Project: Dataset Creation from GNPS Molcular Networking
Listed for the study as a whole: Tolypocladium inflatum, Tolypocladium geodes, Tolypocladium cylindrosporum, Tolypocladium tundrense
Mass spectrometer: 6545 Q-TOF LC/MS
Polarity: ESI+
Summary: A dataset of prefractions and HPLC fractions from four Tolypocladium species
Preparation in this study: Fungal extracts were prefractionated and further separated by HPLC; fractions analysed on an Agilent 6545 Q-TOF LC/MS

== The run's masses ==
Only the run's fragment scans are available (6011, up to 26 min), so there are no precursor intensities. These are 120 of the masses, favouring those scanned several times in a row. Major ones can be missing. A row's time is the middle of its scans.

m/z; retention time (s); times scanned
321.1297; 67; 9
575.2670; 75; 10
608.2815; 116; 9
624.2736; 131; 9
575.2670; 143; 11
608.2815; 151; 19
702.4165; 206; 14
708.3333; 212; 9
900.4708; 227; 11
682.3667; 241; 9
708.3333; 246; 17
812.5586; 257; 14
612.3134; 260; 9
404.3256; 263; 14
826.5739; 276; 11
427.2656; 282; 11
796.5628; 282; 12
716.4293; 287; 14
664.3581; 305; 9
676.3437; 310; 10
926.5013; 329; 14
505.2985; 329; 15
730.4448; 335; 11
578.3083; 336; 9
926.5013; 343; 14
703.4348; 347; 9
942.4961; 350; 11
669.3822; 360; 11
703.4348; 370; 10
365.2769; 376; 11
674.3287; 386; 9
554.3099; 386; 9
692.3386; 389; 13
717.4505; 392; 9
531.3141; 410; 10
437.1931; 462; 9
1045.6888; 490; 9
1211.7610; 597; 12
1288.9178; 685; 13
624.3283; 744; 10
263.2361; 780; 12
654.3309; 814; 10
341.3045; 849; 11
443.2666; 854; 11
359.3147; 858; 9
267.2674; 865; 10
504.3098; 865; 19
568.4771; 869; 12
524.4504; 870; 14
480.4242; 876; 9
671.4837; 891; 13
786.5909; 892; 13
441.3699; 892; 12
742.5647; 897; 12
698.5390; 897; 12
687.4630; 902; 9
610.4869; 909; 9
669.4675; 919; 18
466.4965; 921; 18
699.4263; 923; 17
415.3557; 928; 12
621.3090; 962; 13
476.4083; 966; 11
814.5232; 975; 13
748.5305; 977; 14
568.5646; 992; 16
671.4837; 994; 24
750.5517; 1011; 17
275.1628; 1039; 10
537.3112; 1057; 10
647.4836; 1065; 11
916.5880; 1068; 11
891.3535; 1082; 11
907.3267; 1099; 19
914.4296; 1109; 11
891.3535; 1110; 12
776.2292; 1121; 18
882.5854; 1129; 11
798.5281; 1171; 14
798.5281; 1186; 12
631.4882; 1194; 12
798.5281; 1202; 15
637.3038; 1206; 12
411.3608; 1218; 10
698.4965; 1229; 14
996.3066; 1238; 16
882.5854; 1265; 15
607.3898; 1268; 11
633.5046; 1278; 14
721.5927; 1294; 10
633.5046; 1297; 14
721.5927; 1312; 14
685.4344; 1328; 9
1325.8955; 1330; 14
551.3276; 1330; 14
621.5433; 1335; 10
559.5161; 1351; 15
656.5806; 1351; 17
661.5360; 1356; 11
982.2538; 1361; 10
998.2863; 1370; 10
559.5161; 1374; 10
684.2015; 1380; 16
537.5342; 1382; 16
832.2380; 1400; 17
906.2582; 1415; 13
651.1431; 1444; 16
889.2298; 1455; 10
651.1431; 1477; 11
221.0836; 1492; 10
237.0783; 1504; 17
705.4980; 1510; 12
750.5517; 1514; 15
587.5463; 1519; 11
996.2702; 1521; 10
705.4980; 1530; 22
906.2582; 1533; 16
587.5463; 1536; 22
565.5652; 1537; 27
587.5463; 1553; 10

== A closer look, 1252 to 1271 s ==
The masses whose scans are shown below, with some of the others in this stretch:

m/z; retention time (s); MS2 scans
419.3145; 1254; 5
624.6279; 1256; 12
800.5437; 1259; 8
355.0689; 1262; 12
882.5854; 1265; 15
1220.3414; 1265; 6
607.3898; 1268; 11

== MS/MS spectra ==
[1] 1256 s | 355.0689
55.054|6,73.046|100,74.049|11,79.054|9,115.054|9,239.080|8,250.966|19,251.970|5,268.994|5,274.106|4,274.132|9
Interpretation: Likely siloxane background ion.

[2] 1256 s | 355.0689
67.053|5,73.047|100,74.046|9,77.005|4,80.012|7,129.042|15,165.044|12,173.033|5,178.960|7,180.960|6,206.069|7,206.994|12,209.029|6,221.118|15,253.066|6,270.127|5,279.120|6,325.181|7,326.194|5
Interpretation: Likely siloxane background ion. A better scan would help confirm this.

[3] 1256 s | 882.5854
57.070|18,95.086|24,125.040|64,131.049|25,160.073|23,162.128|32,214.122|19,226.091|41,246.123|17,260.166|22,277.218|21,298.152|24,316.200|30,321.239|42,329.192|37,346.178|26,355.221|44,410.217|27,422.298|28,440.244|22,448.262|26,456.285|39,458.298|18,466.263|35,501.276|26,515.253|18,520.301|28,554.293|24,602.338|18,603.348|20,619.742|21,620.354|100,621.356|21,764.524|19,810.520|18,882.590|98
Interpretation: By mass alone: 162.128 C11H16N+, 95.086 C7H11+, 57.070 C4H9+.

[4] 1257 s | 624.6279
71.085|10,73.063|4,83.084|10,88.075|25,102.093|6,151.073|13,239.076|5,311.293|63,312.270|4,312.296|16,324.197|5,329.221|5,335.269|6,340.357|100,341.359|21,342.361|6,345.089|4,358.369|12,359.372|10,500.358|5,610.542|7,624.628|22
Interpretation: Ion formula C40H82NO3+; adduct and structure open. Likely class: Fatty Acyls. A better scan would help confirm this.
Peak formulas, by exact mass:
- m/z 71.085 C5H11+
- m/z 88.075 C4H10NO+
- m/z 311.293 C20H39O2+
- m/z 340.357 C22H46NO+
- m/z 358.369 C22H48NO2+
- m/z 624.628 C40H82NO3+ (precursor)
Possible structures for C40H81NO3 [M+H]+ (probability):
- 2-[2-hydroxyethyl(octadecyl)amino]ethyl octadecanoate, CCCCCCCCCCCCCCCCCCN(CCO)CCOC(=O)CCCCCCCCCCCCCCCCC, p=43%
- something else, p=57%

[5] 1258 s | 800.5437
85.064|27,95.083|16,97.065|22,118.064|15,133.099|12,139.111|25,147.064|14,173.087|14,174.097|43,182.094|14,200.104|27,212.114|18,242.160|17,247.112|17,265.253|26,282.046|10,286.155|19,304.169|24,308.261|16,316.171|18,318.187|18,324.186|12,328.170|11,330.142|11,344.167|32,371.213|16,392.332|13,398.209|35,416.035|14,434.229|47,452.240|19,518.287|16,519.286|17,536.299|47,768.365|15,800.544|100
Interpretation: Ion formula probably C43H79NO10P+. Likely class: Glycerophospholipids.
Peak formulas, by exact mass:
- m/z 85.064 C5H9O+
- m/z 97.065 C6H9O+
- m/z 139.111 C9H15O+
- m/z 182.094 C6H17NO3P+
- m/z 200.104 C6H19NO4P+
- m/z 212.114 C7H18NO6+
- m/z 247.112 C18H15O+
- m/z 265.253 C18H33O+
- m/z 286.155 C14H25NO3P+
- m/z 304.169 C21H22NO+
- m/z 316.171 C22H22NO+
- m/z 328.170 C23H22NO+
- m/z 392.332 C28H42N+
- m/z 434.229 C20H37NO7P+
- m/z 452.240 C20H39NO8P+
- m/z 518.287 C25H45NO8P+
- m/z 536.299 C25H47NO9P+
- m/z 800.544 C43H79NO10P+ (precursor)

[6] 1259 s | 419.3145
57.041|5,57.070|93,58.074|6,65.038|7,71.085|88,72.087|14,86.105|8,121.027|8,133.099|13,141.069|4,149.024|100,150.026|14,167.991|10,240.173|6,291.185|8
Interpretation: Candidate ion formulas, none certain: C26H43O4+, score 0.80. If C26H43O4+: fragment formulas: 149.024 C8H5O3+, 141.069 C11H9+, 121.027 C7H5O2+, 71.085 C5H11+, 65.038 C5H5+, 57.070 C4H9+. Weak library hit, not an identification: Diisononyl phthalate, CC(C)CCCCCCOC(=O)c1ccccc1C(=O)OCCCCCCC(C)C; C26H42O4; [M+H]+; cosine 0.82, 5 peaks.

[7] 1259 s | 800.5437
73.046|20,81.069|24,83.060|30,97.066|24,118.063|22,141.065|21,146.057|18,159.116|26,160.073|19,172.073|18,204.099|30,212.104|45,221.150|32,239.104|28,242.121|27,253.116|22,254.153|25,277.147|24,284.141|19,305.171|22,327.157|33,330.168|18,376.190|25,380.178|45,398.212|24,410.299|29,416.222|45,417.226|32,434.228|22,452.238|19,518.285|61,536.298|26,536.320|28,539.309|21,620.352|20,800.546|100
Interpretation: By mass alone: 159.116 C12H15+, 141.065 C6H9N2O2+, 83.060 C4H7N2+, 81.069 C6H9+.

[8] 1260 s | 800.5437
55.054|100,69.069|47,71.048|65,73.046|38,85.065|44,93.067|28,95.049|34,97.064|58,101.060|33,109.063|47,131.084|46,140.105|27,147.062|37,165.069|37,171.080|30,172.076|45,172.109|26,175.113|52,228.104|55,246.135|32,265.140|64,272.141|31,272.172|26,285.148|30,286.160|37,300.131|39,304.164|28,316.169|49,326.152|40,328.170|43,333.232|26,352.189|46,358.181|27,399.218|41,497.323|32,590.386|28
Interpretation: By mass alone: 101.060 C5H9O2+, 85.065 C5H9O+, 69.069 C5H9+, 55.054 C4H7+.

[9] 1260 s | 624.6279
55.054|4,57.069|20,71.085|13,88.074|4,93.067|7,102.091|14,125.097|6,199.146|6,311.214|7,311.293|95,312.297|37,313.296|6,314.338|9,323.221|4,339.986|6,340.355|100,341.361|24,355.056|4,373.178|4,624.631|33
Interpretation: [M+H]+ of C40H81NO3; a weak lead is 2-[2-hydroxyethyl(octadecyl)amino]ethyl octadecanoate, CCCCCCCCCCCCCCCCCCN(CCO)CCOC(=O)CCCCCCCCCCCCCCCCC or something close to it. Likely class: Fatty Acyls.
Peak formulas, by exact mass:
- m/z 55.054 C4H7+
- m/z 57.069 C4H9+
- m/z 71.085 C5H11+
- m/z 102.091 C5H12NO+
- m/z 125.097 C8H13O+
- m/z 311.293 C20H39O2+
- m/z 340.355 C22H46NO+
- m/z 624.631 C40H82NO3+ (precursor)

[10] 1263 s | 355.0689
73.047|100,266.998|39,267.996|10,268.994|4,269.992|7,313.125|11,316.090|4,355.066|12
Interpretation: Likely siloxane background ion.

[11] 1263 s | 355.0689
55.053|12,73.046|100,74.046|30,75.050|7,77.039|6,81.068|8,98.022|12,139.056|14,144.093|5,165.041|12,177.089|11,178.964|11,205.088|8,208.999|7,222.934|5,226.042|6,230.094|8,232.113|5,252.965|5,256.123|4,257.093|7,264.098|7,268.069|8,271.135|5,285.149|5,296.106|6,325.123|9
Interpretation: Likely siloxane background ion. A better scan would help confirm this.

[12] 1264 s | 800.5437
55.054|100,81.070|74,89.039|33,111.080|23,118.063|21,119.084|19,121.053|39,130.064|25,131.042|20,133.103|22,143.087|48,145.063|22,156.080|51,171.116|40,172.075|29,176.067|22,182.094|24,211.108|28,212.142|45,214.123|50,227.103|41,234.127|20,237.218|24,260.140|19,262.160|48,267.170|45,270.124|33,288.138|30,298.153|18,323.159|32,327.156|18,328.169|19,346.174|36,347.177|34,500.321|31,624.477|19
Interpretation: Ion formula probably C43H79NO10P+.
Peak formulas, by exact mass:
- m/z 55.054 C4H7+
- m/z 81.070 C6H9+
- m/z 89.039 C7H5+
- m/z 111.080 C7H11O+
- m/z 156.080 C11H10N+
- m/z 171.116 C13H15+
- m/z 172.075 C11H10NO+
- m/z 182.094 C6H17NO3P+
- m/z 211.108 C8H20O4P+
- m/z 212.142 C8H23NO3P+
- m/z 214.123 C14H16NO+
- m/z 227.103 C8H20O5P+
- m/z 234.127 C17H16N+
- m/z 260.140 C12H23NO3P+
- m/z 262.160 C19H20N+
- m/z 267.170 C12H28O4P+
- m/z 270.124 C13H21NO3P+
- m/z 288.138 C20H18NO+
- m/z 327.156 C13H28O7P+
- m/z 328.169 C23H22NO+
- m/z 624.477 C36H67NO5P+ (C7H12O5 lost)

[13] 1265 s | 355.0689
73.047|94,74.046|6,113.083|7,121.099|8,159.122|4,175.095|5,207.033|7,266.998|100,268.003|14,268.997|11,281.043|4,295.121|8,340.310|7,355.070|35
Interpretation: Likely siloxane background ion.

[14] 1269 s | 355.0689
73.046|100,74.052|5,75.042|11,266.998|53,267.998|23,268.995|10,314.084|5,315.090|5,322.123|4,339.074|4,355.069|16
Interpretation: Likely siloxane background ion.

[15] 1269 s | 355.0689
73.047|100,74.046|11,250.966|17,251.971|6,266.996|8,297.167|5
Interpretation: Likely siloxane background ion.

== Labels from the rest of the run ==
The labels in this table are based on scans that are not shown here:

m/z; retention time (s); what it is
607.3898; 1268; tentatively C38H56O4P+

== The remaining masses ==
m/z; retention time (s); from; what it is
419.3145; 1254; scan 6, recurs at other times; unknown (perhaps background, or a peak's tail)
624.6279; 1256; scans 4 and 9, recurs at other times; tentatively 2-[2-hydroxyethyl(octadecyl)amino]ethyl octadecanoate or an isomer, C40H81NO3 [M+H]+, usually a lab contaminant (perhaps background, or a peak's tail)
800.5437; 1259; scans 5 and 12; tentatively C43H79NO10P+
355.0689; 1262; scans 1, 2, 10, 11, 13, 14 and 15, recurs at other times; probably a siloxane background ion (perhaps background, or a peak's tail)
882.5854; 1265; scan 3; unknown
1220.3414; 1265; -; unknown